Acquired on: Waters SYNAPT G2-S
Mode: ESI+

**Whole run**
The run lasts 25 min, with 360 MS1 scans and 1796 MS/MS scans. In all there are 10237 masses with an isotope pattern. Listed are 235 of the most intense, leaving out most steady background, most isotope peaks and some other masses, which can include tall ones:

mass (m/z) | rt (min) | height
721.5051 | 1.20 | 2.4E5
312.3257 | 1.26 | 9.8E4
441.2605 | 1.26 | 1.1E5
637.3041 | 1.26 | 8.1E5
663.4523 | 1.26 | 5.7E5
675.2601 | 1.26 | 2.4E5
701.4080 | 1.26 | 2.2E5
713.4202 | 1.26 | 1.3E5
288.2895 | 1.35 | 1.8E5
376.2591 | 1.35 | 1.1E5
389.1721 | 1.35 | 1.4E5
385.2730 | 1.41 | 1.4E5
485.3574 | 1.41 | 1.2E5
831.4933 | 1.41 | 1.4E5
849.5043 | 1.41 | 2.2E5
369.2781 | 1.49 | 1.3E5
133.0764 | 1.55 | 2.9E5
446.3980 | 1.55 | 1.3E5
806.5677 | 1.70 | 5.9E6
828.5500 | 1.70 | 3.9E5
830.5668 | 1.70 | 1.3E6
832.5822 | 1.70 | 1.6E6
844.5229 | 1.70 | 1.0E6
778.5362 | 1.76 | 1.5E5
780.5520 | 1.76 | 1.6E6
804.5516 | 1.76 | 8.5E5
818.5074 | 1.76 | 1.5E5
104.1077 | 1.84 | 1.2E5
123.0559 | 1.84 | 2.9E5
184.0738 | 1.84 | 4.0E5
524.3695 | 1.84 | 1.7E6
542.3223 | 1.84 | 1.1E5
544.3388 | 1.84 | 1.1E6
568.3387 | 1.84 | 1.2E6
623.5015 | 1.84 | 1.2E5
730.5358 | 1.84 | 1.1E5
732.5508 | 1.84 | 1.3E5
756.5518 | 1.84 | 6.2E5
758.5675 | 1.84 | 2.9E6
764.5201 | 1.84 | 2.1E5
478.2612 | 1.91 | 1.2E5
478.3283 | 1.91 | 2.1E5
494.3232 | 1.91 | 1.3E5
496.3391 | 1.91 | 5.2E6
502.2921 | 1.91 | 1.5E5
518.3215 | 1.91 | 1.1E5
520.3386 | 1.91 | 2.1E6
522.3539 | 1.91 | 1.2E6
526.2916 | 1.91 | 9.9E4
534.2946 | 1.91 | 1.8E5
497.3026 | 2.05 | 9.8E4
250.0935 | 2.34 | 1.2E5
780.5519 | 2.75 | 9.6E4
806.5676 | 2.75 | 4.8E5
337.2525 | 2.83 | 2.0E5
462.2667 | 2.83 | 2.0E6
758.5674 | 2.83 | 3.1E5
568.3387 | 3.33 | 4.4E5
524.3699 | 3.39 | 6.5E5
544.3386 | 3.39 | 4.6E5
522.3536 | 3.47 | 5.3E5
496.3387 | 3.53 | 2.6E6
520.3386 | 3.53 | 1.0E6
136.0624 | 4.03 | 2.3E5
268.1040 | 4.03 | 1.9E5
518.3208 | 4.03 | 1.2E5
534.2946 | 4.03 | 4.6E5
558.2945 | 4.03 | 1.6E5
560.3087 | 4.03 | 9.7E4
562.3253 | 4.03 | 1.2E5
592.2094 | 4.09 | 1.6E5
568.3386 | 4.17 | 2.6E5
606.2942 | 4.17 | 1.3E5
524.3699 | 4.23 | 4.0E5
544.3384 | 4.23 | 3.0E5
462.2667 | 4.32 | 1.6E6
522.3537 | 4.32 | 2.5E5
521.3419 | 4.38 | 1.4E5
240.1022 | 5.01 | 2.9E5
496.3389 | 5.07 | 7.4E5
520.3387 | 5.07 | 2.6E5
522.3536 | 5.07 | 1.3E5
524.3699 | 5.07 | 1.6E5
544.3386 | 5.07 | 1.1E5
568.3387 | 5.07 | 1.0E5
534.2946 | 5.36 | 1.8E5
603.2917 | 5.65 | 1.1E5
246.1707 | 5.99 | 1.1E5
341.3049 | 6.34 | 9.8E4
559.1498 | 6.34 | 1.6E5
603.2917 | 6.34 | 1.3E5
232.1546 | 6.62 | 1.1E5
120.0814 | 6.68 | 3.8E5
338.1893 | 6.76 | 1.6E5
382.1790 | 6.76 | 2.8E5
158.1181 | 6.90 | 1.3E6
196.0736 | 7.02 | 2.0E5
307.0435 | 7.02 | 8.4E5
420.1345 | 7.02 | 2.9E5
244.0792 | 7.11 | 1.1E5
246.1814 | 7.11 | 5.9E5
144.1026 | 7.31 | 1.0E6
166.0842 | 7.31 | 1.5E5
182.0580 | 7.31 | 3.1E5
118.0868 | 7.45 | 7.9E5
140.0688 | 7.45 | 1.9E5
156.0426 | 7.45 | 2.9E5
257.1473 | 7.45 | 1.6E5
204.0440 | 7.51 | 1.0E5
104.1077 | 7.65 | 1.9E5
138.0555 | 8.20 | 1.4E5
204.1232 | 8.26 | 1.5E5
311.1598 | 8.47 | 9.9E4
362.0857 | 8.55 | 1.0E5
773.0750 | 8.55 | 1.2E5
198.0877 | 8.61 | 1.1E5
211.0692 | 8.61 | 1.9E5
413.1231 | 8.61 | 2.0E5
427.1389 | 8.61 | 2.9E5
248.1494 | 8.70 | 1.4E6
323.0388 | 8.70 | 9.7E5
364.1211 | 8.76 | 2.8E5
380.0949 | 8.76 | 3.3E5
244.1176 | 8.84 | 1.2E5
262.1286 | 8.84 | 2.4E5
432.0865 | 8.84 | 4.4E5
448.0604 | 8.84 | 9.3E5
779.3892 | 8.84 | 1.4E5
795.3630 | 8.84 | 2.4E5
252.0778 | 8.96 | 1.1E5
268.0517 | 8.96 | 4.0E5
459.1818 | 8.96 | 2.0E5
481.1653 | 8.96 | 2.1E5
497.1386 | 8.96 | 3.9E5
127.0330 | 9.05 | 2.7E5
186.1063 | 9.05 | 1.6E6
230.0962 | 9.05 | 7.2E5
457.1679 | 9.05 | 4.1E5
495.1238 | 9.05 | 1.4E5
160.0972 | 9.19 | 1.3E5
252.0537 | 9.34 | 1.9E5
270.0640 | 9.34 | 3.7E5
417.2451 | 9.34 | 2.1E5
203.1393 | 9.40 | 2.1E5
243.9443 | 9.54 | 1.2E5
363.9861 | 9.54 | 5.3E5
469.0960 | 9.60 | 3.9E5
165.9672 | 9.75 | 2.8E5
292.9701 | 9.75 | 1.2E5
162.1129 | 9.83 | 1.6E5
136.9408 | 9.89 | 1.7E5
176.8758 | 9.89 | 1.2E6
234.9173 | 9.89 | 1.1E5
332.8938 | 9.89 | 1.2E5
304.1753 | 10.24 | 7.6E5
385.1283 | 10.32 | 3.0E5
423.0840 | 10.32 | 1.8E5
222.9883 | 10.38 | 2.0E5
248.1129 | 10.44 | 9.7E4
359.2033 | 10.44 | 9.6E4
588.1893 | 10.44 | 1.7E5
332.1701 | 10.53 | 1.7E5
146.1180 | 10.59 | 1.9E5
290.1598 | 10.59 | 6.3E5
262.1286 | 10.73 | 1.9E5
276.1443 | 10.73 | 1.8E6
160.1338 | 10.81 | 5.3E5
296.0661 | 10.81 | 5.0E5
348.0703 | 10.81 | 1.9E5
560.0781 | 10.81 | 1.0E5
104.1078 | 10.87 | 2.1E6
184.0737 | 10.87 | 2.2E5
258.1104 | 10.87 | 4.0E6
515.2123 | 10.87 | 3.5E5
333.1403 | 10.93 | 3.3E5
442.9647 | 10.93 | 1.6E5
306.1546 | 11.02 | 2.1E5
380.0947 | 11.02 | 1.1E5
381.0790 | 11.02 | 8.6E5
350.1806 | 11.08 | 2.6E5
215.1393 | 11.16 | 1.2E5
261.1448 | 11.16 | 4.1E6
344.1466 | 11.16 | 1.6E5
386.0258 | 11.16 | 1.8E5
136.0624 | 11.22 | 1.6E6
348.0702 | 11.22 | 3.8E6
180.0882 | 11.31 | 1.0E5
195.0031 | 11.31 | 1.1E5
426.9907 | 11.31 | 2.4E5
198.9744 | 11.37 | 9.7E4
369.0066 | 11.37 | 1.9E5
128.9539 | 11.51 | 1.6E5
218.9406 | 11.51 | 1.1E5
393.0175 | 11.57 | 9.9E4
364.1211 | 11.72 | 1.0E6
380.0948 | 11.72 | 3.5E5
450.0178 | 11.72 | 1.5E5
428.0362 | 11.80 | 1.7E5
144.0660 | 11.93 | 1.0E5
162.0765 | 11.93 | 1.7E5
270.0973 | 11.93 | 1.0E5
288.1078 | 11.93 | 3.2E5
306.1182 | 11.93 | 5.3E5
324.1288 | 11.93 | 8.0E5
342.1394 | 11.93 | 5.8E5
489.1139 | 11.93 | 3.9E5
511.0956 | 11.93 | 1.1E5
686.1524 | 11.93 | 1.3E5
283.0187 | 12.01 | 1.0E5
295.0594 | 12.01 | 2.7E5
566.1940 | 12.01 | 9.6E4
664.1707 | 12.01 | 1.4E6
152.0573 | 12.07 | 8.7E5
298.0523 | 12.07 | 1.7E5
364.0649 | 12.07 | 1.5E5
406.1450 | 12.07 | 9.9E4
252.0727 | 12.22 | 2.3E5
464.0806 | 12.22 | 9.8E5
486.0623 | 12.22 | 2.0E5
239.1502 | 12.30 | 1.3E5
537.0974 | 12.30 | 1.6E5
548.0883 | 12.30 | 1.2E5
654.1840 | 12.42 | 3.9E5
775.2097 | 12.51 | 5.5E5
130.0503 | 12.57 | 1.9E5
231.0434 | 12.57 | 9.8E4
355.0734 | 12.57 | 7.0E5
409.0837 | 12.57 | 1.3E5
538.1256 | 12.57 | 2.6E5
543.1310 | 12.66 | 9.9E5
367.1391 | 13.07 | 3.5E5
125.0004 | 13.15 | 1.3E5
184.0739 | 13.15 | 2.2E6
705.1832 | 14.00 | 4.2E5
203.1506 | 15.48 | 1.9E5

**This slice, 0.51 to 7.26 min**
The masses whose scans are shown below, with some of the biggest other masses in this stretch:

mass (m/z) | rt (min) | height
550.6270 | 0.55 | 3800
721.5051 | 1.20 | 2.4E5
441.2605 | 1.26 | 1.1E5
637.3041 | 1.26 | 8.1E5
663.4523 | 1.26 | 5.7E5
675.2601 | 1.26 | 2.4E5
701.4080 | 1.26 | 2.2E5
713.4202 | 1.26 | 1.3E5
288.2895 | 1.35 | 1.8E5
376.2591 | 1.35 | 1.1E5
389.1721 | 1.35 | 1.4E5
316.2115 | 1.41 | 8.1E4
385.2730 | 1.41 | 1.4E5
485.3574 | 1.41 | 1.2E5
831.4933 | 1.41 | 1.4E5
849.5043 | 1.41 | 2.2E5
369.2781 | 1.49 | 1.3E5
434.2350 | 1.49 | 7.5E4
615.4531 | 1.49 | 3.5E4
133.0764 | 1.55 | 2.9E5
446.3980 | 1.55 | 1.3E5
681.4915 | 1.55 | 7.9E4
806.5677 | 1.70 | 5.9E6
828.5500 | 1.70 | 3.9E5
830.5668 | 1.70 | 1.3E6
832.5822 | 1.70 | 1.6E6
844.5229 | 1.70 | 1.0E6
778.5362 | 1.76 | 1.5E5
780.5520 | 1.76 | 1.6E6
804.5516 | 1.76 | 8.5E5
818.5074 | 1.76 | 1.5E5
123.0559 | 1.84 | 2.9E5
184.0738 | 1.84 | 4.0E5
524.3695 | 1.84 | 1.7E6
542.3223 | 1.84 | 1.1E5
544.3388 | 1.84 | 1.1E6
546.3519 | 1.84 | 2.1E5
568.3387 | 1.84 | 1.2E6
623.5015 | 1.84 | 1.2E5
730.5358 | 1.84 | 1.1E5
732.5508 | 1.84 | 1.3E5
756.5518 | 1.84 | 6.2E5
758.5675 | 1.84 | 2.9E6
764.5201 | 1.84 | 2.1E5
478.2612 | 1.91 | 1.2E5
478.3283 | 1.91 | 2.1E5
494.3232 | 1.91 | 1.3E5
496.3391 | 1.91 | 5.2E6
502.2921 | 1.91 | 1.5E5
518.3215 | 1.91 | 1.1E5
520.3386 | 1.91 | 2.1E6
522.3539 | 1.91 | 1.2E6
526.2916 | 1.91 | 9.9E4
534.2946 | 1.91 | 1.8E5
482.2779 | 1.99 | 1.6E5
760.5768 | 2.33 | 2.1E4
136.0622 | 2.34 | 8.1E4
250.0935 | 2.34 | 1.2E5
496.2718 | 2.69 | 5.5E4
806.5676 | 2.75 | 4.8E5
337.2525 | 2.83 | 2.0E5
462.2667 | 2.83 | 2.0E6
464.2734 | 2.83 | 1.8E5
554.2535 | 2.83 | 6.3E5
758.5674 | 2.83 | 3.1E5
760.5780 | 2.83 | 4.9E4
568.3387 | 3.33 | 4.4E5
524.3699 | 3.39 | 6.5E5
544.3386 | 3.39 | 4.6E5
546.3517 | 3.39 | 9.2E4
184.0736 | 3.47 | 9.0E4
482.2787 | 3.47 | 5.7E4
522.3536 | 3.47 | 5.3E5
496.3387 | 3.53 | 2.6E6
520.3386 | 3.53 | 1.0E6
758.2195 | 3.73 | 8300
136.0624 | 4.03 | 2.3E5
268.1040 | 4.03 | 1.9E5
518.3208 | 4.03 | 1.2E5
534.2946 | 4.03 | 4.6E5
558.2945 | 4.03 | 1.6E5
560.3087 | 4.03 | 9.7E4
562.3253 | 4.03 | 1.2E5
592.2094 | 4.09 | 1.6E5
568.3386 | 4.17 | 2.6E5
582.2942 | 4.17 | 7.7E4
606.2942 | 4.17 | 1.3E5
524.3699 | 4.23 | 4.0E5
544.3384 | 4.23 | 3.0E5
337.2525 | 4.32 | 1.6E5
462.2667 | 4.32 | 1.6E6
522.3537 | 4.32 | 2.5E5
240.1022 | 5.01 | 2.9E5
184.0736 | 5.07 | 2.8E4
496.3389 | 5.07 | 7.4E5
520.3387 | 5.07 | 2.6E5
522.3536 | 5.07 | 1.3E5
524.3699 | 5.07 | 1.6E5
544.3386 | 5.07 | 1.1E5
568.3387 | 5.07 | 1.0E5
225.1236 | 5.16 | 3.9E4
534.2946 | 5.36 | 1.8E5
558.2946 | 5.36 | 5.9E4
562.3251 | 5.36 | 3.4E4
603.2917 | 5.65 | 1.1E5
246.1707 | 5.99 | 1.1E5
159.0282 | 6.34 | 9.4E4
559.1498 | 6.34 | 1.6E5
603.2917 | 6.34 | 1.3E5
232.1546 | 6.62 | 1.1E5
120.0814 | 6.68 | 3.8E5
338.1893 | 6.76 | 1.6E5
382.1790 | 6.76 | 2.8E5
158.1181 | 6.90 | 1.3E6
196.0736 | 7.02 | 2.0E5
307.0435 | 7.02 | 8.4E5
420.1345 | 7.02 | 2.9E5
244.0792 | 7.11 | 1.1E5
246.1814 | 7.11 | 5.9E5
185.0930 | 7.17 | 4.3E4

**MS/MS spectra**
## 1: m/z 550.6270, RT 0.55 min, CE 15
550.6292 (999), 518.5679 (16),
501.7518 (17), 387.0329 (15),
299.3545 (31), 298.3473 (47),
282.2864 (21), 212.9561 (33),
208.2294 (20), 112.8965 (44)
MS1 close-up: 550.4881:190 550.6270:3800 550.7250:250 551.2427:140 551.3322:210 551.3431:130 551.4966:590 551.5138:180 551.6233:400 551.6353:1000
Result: Tentative composition C38H80N+.

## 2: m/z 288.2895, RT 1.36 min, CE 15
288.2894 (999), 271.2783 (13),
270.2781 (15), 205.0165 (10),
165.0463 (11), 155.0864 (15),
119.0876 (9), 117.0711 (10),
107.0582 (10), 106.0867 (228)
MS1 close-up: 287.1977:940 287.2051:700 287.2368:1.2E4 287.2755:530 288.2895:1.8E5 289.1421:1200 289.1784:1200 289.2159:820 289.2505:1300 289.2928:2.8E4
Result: Ion formula C17H38NO2+; adduct and structure open.
Peak assignments:
m/z 288.2894 C17H38NO2+ (precursor)
m/z 106.0867 C4H12NO2+
Ranked candidates for C17H34O2 [M+NH4]+:
Methyl hexadecanoate, CCCCCCCCCCCCCCCC(=O)OC: 12%
FA 17:0, CCCCCCCCCCCCCCCCC(=O)O: 7%
other: 81%

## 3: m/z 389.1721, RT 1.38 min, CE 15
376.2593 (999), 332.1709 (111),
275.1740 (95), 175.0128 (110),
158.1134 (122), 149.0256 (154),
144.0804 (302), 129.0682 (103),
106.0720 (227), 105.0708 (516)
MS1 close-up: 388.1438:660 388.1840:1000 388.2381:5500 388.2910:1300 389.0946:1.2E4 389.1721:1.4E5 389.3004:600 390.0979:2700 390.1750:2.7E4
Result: By mass alone: 105.0708 C8H9+.

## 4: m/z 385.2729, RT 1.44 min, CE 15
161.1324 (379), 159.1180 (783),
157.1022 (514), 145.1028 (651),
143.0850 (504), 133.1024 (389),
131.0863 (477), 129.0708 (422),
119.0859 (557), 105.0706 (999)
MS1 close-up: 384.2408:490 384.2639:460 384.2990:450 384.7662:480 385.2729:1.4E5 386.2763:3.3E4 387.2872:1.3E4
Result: By mass alone: 161.1324 C12H17+, 159.1180 C12H15+, 157.1022 C12H13+, 133.1024 C10H13+, 131.0863 C10H11+, 129.0708 C10H9+, 119.0859 C9H11+, 105.0706 C8H9+.

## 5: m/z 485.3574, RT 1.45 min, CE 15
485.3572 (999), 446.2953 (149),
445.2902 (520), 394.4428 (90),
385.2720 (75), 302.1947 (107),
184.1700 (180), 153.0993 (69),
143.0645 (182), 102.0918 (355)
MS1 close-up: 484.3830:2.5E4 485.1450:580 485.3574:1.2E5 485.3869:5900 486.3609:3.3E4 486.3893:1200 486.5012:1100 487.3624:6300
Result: Ion formula C26H49N2O6+; adduct and structure open. This scan alone may not settle the call.

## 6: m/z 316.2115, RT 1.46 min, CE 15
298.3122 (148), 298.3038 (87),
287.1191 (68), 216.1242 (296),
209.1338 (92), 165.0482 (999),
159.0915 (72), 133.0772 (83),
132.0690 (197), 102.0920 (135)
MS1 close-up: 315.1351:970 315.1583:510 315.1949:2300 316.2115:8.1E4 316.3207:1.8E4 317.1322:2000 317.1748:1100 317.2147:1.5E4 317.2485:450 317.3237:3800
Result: Tentative composition C16H30NO5+. This scan alone may not settle the call.

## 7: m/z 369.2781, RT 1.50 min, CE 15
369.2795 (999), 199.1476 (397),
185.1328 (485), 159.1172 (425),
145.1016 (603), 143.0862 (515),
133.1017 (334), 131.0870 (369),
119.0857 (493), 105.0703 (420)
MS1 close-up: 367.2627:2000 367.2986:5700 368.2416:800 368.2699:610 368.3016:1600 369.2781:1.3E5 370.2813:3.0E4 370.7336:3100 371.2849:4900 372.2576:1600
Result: Ion C25H37O2+, likely [M+H-2H2O]+ of C25H40O4; structure open.
Peak assignments:
m/z 369.2795 C25H37O2+ (precursor)
m/z 185.1328 C14H17+
m/z 159.1172 C12H15+
m/z 145.1016 C11H13+
m/z 143.0862 C11H11+
m/z 133.1017 C10H13+
m/z 119.0857 C9H11+
m/z 105.0703 C8H9+

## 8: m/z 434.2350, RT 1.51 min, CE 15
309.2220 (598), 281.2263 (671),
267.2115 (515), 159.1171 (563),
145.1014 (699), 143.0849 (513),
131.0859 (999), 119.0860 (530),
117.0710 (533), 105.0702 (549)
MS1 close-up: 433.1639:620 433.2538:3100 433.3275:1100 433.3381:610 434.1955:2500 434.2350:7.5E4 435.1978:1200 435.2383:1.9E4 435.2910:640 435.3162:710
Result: Tentatively the lipid FA 22:7 amide of taurine (C24H35NO4S, [M+H]+).
Peak assignments:
m/z 309.2220 C22H29O+
m/z 281.2263 C21H29+
m/z 267.2115 C20H27+
m/z 159.1171 C12H15+
m/z 145.1014 C11H13+
m/z 131.0859 C10H11+
m/z 119.0860 C9H11+
m/z 117.0710 C9H9+
m/z 105.0702 C8H9+

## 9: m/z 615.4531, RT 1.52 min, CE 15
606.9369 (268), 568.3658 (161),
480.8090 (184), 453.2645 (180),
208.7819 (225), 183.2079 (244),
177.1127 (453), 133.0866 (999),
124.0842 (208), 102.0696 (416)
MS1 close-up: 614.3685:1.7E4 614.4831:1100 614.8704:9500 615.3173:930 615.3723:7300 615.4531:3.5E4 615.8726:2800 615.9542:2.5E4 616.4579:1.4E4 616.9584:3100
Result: By mass alone: 133.0866 C6H13O3+. Often a marker: 133.0866 (polyethylene glycol unit); isomers are possible. The spectrum may be mixed.

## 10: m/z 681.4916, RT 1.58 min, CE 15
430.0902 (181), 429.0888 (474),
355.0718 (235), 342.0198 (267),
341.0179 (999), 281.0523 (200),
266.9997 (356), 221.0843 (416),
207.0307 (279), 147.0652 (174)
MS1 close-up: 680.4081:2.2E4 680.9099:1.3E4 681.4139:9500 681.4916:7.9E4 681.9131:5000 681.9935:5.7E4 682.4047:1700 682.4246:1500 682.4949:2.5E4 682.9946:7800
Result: No confident match or formula. The spectrum may be mixed.

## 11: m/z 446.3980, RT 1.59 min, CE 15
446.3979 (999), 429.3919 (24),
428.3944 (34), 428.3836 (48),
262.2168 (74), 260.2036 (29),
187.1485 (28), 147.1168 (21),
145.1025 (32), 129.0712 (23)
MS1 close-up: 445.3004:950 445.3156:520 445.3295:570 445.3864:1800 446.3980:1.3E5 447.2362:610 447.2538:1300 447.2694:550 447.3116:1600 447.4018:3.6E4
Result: By mass alone: 147.1168 C11H15+.

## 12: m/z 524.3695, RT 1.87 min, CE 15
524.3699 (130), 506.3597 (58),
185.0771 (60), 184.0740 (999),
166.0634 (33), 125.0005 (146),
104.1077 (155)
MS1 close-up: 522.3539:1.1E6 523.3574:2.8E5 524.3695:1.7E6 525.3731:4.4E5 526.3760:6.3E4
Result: Level 3: LPC 18:0 | C26H54NO7P | [M+H]+.
Peak assignments:
m/z 524.3699 C26H55NO7P+ (precursor)
m/z 506.3597 C26H53NO6P+ (loss of H2O)
m/z 184.0740 C5H15NO4P+
m/z 125.0005 C2H6O4P+
m/z 104.1077 C5H14NO+

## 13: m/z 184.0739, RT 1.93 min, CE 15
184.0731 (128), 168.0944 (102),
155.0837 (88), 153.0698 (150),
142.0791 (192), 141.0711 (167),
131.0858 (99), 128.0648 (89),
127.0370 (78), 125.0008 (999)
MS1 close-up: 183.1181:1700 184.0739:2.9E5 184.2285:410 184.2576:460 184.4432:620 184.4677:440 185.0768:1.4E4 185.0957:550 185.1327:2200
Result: Appears at about the same time as scan 12, whose fragments include this mass, so it may be a piece broken off in the ion source. From this scan alone: Ion formula C5H15NO4P+; adduct and structure open. This scan alone may not settle the call.
Peak assignments:
m/z 184.0731 C5H15NO4P+ (precursor)
m/z 125.0008 C2H6O4P+ (loss of C3H9N)

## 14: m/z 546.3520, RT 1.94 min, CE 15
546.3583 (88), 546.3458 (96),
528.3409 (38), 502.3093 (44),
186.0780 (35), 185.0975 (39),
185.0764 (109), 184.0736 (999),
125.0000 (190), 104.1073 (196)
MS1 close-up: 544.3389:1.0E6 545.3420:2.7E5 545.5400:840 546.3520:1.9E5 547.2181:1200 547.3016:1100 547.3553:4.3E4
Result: Elutes with scan 12, and together they fit one molecule, C26H54NO7P, as [M+H]+ there and [M+Na]+ here. Going by this scan only: Ion C28H53NO7P+, likely [M+H]+ of C28H52NO7P; structure open.
Peak assignments:
m/z 546.3583 C28H53NO7P+ (precursor)
m/z 184.0736 C5H15NO4P+
m/z 125.0000 C2H6O4P+
m/z 104.1073 C5H14NO+

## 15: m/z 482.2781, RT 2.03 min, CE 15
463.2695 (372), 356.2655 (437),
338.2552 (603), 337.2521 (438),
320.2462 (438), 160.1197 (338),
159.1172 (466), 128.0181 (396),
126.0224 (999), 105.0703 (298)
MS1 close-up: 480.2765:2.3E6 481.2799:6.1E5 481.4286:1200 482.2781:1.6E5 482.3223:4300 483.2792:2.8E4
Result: By mass alone: 159.1172 C12H15+, 105.0703 C8H9+.

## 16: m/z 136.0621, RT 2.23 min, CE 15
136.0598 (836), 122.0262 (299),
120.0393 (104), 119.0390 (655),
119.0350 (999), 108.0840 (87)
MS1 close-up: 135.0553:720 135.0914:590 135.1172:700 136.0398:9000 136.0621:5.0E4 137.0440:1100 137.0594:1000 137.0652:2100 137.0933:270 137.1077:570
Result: Ion formula C5H6N5+; adduct and structure open.

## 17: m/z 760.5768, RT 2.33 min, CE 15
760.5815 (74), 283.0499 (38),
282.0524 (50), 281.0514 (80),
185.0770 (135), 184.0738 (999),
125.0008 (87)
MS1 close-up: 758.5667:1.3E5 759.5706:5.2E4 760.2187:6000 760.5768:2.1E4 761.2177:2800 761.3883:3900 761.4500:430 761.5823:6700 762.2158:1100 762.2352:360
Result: Probably PC 34:2, C42H80NO8P, as [M+H]+. The selected precursor is its M+2 isotope peak.

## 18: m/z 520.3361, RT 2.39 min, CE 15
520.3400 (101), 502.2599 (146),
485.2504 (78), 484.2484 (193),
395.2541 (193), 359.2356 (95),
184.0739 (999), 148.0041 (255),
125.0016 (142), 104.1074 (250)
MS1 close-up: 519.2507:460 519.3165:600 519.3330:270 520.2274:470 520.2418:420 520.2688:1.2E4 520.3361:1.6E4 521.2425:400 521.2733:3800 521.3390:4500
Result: Tentatively the lipid LPC 18:2 (C26H50NO7P, [M+H]+). This scan alone may not settle the call. The spectrum may be mixed.
Peak assignments:
m/z 520.3400 C26H51NO7P+ (precursor)
m/z 359.2356 C19H36O4P+
m/z 184.0739 C5H15NO4P+
m/z 104.1074 C5H14NO+

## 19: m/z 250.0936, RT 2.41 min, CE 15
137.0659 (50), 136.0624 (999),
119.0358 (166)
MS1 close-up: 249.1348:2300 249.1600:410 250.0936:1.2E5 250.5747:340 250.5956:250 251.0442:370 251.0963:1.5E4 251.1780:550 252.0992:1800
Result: Ion formula C10H12N5O3+; adduct and structure open. This scan alone may not settle the call.
Peak assignments:
m/z 136.0624 C5H6N5+
m/z 119.0358 C5H3N4+

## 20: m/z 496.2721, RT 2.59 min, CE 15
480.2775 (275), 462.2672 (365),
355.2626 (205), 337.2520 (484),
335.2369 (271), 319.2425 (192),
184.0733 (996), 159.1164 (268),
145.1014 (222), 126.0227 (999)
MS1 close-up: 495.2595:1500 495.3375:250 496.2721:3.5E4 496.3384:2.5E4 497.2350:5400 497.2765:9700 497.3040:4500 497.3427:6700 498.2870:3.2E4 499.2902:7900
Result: By mass alone: 145.1014 C11H13+.

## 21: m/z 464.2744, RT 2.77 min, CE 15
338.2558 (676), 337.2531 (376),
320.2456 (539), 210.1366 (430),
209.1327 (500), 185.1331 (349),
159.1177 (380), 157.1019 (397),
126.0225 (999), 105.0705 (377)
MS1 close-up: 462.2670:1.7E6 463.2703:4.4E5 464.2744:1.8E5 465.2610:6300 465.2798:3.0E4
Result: By mass alone: 159.1177 C12H15+, 157.1019 C12H13+, 105.0705 C8H9+.

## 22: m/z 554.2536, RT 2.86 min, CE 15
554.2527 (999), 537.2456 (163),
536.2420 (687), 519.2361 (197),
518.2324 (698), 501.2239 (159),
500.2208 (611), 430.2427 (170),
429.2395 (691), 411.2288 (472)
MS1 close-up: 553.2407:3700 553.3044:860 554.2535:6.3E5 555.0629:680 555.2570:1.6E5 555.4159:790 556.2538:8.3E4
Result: Ion C27H33FN7O5+; neutral C27H32FN7O5, RDBE 15; structure open.
Peak assignments:
m/z 554.2527 C27H33FN7O5+ (precursor)
m/z 536.2420 C27H31FN7O4+ (loss of H2O)
m/z 518.2324 C27H29FN7O3+ (loss of 2 H2O)
m/z 500.2208 C27H27FN7O2+ (loss of 3 H2O)

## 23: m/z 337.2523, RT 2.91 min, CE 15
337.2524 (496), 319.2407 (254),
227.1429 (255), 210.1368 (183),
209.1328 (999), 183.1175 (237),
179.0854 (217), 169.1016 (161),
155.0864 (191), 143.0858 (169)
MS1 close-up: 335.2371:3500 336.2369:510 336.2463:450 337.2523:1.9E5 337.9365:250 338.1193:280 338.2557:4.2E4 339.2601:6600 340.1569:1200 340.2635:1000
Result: Tentative composition C24H33O+. Possibly formed in the source.
Peak assignments:
m/z 337.2524 C24H33O+ (precursor)
m/z 227.1429 C16H19O+
m/z 209.1328 C16H17+
m/z 183.1175 C14H15+
m/z 179.0854 C14H11+
m/z 169.1016 C13H13+
m/z 155.0864 C12H11+
m/z 143.0858 C11H11+

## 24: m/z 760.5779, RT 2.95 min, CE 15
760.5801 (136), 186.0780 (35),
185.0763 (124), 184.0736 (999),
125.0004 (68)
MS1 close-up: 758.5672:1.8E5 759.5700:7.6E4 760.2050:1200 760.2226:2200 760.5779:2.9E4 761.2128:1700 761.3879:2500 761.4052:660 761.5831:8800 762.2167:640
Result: Tentatively the lipid PC 34:2 (C42H80NO8P, [M+H]+). The selected precursor is its M+2 isotope peak.

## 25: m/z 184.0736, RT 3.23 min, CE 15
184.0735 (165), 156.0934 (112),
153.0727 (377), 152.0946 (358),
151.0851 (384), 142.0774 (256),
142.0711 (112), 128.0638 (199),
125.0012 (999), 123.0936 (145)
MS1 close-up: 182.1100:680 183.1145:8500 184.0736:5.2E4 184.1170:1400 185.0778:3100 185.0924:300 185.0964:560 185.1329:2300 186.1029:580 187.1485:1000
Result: Tentative composition C5H15NO4P+. This scan alone may not settle the call.

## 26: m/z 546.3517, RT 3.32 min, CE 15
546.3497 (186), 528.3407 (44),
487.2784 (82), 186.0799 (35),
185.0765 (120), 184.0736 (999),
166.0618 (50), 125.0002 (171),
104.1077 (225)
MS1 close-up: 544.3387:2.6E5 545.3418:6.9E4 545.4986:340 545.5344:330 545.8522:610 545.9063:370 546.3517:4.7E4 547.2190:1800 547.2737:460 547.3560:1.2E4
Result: Ion formula C26H54NNaO7P+; adduct and structure open. Another ion of the same compound would help confirm this.
Peak assignments:
m/z 546.3497 C26H54NNaO7P+ (precursor)
m/z 104.1077 C5H14NO+

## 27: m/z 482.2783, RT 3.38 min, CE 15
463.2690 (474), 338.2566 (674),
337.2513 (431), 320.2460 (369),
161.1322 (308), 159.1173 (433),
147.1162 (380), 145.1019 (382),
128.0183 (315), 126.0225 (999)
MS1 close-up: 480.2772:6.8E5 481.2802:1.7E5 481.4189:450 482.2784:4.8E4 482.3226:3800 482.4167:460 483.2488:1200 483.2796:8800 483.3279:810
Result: By mass alone: 159.1173 C12H15+, 145.1019 C11H13+.

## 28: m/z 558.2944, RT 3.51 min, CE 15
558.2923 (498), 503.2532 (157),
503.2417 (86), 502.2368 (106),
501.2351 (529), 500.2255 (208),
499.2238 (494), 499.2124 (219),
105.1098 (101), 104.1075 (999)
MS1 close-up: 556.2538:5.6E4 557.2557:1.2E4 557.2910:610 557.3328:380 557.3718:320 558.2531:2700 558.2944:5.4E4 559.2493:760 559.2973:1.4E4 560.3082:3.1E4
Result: Tentatively the lipid LPC 18:2 (C26H50NO7P, [M+K]+).
Peak assignments:
m/z 558.2923 C26H50KNO7P+ (precursor)
m/z 503.2532 C23H45KO7P+ (loss of C3H5N)
m/z 499.2238 C23H41KO7P+ (loss of C3H9N)
m/z 104.1075 C5H14NO+

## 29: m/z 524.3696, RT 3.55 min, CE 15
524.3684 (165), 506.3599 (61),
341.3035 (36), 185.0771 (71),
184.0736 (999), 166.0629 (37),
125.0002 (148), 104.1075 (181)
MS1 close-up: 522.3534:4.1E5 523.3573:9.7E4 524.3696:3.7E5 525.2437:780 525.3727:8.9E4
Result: [M+H]+ of LPC 18:0, C26H54NO7P (rule-based lipid annotation). Branching and the place of the chain on the backbone are not determined.
Peak assignments:
m/z 524.3684 C26H55NO7P+ (precursor)
m/z 506.3599 C26H53NO6P+ (loss of H2O)
m/z 184.0736 C5H15NO4P+
m/z 125.0002 C2H6O4P+
m/z 104.1075 C5H14NO+

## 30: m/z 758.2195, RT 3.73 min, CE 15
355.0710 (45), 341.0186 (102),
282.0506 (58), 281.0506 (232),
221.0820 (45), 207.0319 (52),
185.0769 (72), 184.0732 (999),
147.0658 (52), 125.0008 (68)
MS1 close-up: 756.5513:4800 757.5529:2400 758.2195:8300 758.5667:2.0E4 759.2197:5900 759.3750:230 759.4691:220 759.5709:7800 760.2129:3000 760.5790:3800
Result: Reads as siloxane background ion. This scan alone may not settle the call. The spectrum may be mixed.

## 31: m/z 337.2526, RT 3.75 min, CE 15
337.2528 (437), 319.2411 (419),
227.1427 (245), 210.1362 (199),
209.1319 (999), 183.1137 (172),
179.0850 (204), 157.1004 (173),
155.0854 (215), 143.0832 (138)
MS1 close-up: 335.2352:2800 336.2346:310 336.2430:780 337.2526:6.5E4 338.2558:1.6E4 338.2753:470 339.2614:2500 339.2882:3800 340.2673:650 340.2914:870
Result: Tentative composition C24H33O+. This scan alone may not settle the call.

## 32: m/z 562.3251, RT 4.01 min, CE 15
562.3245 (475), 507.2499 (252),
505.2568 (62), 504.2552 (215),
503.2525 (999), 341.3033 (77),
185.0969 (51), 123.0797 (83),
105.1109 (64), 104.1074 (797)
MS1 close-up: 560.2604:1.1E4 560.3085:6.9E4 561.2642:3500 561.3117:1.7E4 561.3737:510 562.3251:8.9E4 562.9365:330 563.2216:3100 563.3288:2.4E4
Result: Tentative composition C26H54KNO7P+. This scan alone may not settle the call.

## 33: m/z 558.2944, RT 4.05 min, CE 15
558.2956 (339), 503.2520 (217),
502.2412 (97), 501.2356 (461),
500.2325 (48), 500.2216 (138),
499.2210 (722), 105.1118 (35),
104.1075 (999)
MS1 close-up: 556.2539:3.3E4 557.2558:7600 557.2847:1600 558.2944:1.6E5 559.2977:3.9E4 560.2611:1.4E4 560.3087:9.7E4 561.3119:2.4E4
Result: Tentative composition C26H50KNO7P+. Another ion of the same compound would help confirm this.

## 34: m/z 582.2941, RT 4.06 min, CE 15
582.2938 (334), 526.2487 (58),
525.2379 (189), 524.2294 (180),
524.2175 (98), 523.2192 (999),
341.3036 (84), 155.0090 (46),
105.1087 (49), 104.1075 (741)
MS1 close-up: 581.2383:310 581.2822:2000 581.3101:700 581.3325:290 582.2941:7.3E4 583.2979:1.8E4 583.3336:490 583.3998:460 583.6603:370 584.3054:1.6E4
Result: Tentative composition C28H50KNO7P+. Another ion of the same compound would help confirm this.
Peak assignments:
m/z 582.2938 C28H50KNO7P+ (precursor)
m/z 525.2379 C25H43KO7P+ (loss of C3H7N)
m/z 524.2294 C25H42KO7P+•
m/z 524.2175 C24H40KNO7P+ (loss of C4H10)
m/z 104.1075 C5H14NO+

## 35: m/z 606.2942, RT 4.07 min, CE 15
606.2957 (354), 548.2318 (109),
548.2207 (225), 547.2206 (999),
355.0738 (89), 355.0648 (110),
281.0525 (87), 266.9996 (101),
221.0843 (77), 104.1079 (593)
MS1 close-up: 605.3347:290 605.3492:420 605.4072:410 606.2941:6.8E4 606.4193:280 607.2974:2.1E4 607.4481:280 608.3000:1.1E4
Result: Tentative composition C30H50KNO7P+.

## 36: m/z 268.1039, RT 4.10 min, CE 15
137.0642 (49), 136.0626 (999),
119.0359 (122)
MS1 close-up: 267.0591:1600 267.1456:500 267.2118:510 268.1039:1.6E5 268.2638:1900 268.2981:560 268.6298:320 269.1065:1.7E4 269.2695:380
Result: Tentatively Adenosine, Nc1ncnc2c1ncn2C1OC(CO)C(O)C1O (C10H13N5O4, [M+H]+).
Peak assignments:
m/z 136.0626 C5H6N5+
m/z 119.0359 C5H3N4+
Ranked candidates for C10H13N5O4 [M+H]+:
Adenosine, Nc1ncnc2c1ncn2C1OC(CO)C(O)C1O: 65%
other: 35%

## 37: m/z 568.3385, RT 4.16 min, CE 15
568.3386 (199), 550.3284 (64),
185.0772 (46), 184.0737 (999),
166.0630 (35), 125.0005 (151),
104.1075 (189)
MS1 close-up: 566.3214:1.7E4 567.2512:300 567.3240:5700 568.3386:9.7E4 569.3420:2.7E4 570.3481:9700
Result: Lipid: LPC 22:6 (C30H50NO7P, [M+H]+).
Peak assignments:
m/z 568.3386 C30H51NO7P+ (precursor)
m/z 550.3284 C30H49NO6P+ (loss of H2O)
m/z 184.0737 C5H15NO4P+
m/z 125.0005 C2H6O4P+
m/z 104.1075 C5H14NO+

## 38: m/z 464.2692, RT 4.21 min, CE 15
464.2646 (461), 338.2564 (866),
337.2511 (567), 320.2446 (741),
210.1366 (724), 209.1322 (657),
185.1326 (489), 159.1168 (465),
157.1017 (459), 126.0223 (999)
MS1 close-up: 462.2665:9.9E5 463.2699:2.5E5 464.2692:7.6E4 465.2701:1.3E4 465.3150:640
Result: By mass alone: 159.1168 C12H15+, 157.1017 C12H13+.

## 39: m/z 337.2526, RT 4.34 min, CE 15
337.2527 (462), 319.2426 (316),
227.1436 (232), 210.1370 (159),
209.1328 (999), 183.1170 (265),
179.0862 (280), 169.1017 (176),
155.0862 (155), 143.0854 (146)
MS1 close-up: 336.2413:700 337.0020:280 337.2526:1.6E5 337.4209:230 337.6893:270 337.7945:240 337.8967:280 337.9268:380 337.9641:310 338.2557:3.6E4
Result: Reads as calcium adduct ion (CaC18H37N2O+).

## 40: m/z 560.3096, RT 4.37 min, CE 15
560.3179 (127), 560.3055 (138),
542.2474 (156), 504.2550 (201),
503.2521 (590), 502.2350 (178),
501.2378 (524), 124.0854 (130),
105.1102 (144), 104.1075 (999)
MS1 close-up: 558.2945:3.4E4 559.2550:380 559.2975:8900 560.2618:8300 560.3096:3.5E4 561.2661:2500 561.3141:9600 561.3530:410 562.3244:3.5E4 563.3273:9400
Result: Precursor loses C3H9N to 501.2378. By mass alone: 104.1075 C5H14NO+. Often a marker: 104.1075 (choline); isomers are possible.

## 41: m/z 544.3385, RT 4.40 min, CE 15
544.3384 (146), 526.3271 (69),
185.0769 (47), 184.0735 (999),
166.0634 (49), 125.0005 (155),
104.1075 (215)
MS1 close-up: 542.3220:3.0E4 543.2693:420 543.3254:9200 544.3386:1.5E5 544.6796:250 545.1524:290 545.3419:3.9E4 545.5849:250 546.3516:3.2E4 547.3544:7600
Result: [M+H]+ of LPC 20:4, C28H50NO7P.
Peak assignments:
m/z 544.3384 C28H51NO7P+ (precursor)
m/z 184.0735 C5H15NO4P+
m/z 166.0634 C5H13NO3P+
m/z 125.0005 C2H6O4P+
m/z 104.1075 C5H14NO+

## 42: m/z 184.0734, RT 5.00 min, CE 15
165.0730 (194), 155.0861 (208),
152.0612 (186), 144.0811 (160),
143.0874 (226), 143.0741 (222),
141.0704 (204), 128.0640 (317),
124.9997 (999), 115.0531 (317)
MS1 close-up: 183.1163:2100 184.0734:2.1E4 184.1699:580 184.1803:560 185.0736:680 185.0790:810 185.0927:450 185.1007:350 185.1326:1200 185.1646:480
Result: Ion formula C5H15NO4P+; adduct and structure open. Possibly formed in the source. Much of the strong signal is not assigned to this ion.

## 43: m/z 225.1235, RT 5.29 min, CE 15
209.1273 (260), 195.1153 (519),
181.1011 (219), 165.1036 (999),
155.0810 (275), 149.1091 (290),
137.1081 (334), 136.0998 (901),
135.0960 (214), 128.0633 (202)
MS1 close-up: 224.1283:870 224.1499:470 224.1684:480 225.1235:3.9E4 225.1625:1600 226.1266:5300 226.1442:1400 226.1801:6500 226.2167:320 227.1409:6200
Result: Tentative composition C11H17N2O3+. This scan alone may not settle the call.

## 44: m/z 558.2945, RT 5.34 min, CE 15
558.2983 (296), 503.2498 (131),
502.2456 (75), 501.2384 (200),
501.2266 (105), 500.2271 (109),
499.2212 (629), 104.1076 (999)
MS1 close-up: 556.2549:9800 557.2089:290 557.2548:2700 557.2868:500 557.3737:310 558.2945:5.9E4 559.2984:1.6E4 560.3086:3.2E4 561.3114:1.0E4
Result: Tentatively the lipid LPC 18:2 (C26H50NO7P, [M+K]+).
Peak assignments:
m/z 558.2983 C26H50KNO7P+ (precursor)
m/z 501.2384 C23H43KO7P+ (loss of C3H7N)
m/z 104.1076 C5H14NO+

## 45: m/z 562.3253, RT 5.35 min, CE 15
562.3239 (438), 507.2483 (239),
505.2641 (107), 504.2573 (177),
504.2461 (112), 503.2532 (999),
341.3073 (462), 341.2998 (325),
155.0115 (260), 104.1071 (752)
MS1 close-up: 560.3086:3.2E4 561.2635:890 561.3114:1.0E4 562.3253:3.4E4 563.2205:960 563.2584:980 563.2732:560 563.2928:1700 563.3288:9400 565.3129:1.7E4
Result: Tentative composition C26H54KNO7P+. Another ion of the same compound would help confirm this.
Peak assignments:
m/z 562.3239 C26H54KNO7P+ (precursor)
m/z 503.2532 C23H45KO7P+ (loss of C3H9N)
m/z 341.3073 C21H41O3+
m/z 104.1071 C5H14NO+

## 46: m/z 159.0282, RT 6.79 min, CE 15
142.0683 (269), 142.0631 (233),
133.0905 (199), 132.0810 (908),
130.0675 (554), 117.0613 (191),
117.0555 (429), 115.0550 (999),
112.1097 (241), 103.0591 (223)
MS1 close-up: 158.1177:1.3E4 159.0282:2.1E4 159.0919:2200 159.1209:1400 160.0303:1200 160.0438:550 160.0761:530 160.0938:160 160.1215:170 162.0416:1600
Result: Unassigned.

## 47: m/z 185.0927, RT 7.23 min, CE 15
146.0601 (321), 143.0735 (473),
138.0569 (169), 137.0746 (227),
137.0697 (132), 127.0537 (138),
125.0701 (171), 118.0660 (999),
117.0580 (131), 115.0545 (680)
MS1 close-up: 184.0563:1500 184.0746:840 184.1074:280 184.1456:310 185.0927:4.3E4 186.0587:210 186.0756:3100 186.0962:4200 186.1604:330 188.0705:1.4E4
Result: Tentative composition C8H13N2O3+. Another ion of the same compound would help confirm this. Much of the strong signal is not assigned to this ion.

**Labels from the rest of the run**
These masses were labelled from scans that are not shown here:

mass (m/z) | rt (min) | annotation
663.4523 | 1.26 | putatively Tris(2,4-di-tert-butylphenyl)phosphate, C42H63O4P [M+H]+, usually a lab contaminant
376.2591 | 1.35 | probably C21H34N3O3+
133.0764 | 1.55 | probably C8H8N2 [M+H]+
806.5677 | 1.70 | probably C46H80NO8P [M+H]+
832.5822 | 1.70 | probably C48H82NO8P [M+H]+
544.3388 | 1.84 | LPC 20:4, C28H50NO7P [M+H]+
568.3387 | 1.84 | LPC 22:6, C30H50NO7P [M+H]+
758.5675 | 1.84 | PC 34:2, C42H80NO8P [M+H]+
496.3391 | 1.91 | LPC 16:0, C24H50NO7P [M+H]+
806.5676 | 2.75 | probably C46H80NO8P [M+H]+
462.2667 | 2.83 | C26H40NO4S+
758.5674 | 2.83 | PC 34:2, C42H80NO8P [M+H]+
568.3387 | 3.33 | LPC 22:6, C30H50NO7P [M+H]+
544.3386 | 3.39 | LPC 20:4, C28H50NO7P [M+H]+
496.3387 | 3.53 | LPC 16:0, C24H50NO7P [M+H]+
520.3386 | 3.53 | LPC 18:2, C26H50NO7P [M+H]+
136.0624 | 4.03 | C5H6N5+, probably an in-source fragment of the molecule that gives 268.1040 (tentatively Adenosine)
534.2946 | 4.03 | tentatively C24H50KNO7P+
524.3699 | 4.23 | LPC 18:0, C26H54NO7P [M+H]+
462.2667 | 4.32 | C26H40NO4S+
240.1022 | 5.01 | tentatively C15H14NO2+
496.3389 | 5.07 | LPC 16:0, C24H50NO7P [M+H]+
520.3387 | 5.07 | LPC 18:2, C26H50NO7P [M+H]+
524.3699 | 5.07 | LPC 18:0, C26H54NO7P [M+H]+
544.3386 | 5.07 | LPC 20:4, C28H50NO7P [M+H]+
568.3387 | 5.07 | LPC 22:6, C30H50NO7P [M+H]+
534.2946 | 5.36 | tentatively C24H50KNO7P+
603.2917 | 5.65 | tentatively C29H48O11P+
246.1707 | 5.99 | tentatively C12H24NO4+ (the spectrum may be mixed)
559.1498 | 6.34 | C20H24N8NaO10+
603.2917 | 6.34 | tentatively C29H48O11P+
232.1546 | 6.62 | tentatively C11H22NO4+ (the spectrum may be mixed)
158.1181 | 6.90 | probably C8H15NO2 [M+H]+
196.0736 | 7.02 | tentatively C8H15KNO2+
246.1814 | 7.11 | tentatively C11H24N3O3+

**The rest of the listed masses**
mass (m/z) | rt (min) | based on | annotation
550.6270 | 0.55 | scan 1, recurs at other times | tentatively C38H80N+ (perhaps background, or a peak's tail)
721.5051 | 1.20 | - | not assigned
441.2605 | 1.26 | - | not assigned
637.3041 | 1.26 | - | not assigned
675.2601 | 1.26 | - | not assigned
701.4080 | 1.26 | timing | probably [M+K]+ of the molecule that gives 663.4523 (putatively Tris(2,4-di-tert-butylphenyl)phosphate), usually a lab contaminant
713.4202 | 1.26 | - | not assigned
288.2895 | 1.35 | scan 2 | C17H38NO2+
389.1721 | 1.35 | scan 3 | not assigned
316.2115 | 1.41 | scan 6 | tentatively C16H30NO5+
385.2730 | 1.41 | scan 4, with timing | probably an in-source fragment of the molecule that gives 485.3574 (C26H49N2O6+)
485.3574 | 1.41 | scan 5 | probably C26H49N2O6+
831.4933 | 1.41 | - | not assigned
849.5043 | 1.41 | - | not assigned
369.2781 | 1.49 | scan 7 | probably C25H40O4 [M+H-2H2O]+
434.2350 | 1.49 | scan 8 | tentatively FA 22:7 amide of taurine, C24H35NO4S [M+H]+
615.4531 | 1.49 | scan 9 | not assigned
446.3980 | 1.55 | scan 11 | not assigned
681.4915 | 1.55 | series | probably an ethoxylated polymer, one of a series 44.026 Da apart in neutral mass
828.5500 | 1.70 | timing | probably [M+Na]+ of the molecule that gives 806.5677 (C46H80NO8P)
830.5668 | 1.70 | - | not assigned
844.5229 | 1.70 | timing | probably [M+K]+ of the molecule that gives 806.5677 (C46H80NO8P)
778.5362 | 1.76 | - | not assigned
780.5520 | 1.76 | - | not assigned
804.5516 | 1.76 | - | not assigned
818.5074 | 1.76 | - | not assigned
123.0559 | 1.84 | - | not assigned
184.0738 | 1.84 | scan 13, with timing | C5H15NO4P+, probably an in-source fragment of the molecule that gives 524.3695 (LPC 18:0)
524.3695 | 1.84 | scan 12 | LPC 18:0, C26H54NO7P [M+H]+
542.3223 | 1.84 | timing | probably [M+Na]+ of the molecule that gives 520.3386 (tentatively LPC 18:2)
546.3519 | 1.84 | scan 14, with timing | probably C28H52NO7P [M+H]+, though it may just be [M+Na]+ of the molecule that gives 524.3695 (LPC 18:0)
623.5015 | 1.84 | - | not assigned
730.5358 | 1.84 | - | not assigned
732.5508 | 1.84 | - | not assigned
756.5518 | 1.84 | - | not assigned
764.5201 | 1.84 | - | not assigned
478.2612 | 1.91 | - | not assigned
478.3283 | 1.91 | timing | probably [M+H-H2O]+ of the molecule that gives 496.3391 (LPC 16:0)
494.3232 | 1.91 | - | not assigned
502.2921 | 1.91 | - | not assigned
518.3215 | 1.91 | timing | probably [M+Na]+ of the molecule that gives 496.3391 (LPC 16:0)
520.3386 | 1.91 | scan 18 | tentatively LPC 18:2, C26H50NO7P [M+H]+ (the spectrum may be mixed)
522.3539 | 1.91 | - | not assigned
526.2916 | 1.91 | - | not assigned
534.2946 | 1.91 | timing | probably [M+K]+ of the molecule that gives 496.3391 (LPC 16:0)
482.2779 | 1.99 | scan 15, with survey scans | probably an isotope peak of 480.2765
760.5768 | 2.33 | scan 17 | perhaps an isotope peak of C42H81NO8P+
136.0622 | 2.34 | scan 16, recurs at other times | probably C5H6N5+ (perhaps background, or a peak's tail)
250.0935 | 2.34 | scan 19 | probably C10H12N5O3+
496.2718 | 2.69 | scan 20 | not assigned
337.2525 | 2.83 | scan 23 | tentatively C24H33O+
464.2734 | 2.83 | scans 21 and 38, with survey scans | probably an isotope peak of 462.2667
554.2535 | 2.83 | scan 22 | C27H33FN7O5+
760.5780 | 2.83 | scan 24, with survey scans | probably an isotope peak of 758.5674
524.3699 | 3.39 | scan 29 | LPC 18:0, C26H54NO7P [M+H]+
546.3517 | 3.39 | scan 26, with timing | probably [M+Na]+ of the molecule that gives 524.3699 (LPC 18:0)
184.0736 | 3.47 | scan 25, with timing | C5H15NO4P+, probably an in-source fragment of the molecule that gives 524.3699 (LPC 18:0)
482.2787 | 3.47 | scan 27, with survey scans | probably an isotope peak of 480.2770
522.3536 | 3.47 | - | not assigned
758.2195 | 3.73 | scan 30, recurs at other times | probably a siloxane background ion (perhaps background, or a peak's tail)
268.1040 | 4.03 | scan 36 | tentatively Adenosine, C10H13N5O4 [M+H]+
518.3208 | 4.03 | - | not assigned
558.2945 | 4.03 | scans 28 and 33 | tentatively LPC 18:2, C26H50NO7P [M+K]+
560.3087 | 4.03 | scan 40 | not assigned
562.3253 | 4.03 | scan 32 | tentatively C26H54KNO7P+
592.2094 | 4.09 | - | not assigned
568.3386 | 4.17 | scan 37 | LPC 22:6, C30H50NO7P [M+H]+
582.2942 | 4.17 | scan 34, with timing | probably [M+K]+ of the molecule that gives 544.3384 (LPC 20:4)
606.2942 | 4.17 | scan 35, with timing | probably [M+K]+ of the molecule that gives 568.3386 (LPC 22:6)
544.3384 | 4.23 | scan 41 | LPC 20:4, C28H50NO7P [M+H]+
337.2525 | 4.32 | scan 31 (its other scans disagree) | tentatively C24H33O+
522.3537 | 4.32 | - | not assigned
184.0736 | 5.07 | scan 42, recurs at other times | probably C5H15NO4P+ (the spectrum may be mixed) (perhaps background, or a peak's tail)
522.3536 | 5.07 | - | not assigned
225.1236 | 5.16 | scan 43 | tentatively C11H17N2O3+
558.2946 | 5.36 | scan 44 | tentatively LPC 18:2, C26H50NO7P [M+K]+
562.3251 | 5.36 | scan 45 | tentatively C26H54KNO7P+
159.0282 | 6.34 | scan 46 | not assigned
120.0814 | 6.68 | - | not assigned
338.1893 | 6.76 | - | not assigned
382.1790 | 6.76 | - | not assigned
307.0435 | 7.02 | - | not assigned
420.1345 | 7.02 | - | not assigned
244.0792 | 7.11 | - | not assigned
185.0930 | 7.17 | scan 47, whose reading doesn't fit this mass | not assigned

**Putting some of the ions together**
- At 1.26 min, 2 masses probably come from one molecule, putatively Tris(2,4-di-tert-butylphenyl)phosphate (C42H63O4P), usually a lab contaminant: 663.4523 [M+H]+ and 701.4080 [M+K]+.
- At 1.70 min, 3 masses probably come from one molecule, C46H80NO8P: 806.5677 [M+H]+, 828.5500 [M+Na]+ and 844.5229 [M+K]+.
- At 1.84 min, 2 masses probably come from one molecule, LPC 18:0 (C26H54NO7P): 524.3695 [M+H]+ and 184.0738 fragment.
- At 1.91 min, 4 masses probably come from one molecule, LPC 16:0 (C24H50NO7P): 496.3391 [M+H]+, 518.3215 [M+Na]+, 534.2946 [M+K]+ and 478.3283 [M+H-H2O]+.
- At 1.91 min, 2 masses probably come from one molecule, tentatively LPC 18:2 (C26H50NO7P): 520.3386 [M+H]+ and 542.3223 [M+Na]+.
- At 3.39 min, 3 masses probably come from one molecule, LPC 18:0 (C26H54NO7P): 524.3699 [M+H]+, 546.3517 [M+Na]+ and 184.0736 fragment.
- At 4.03 min, 2 masses probably come from one molecule, tentatively Adenosine (C10H13N5O4): 268.1040 [M+H]+ and 136.0624 fragment.
- At 4.17 min, 2 masses probably come from one molecule, LPC 22:6 (C30H50NO7P): 568.3386 [M+H]+ and 606.2942 [M+K]+.
- At 4.23 min, 2 masses probably come from one molecule, LPC 20:4 (C28H50NO7P): 544.3384 [M+H]+ and 582.2942 [M+K]+.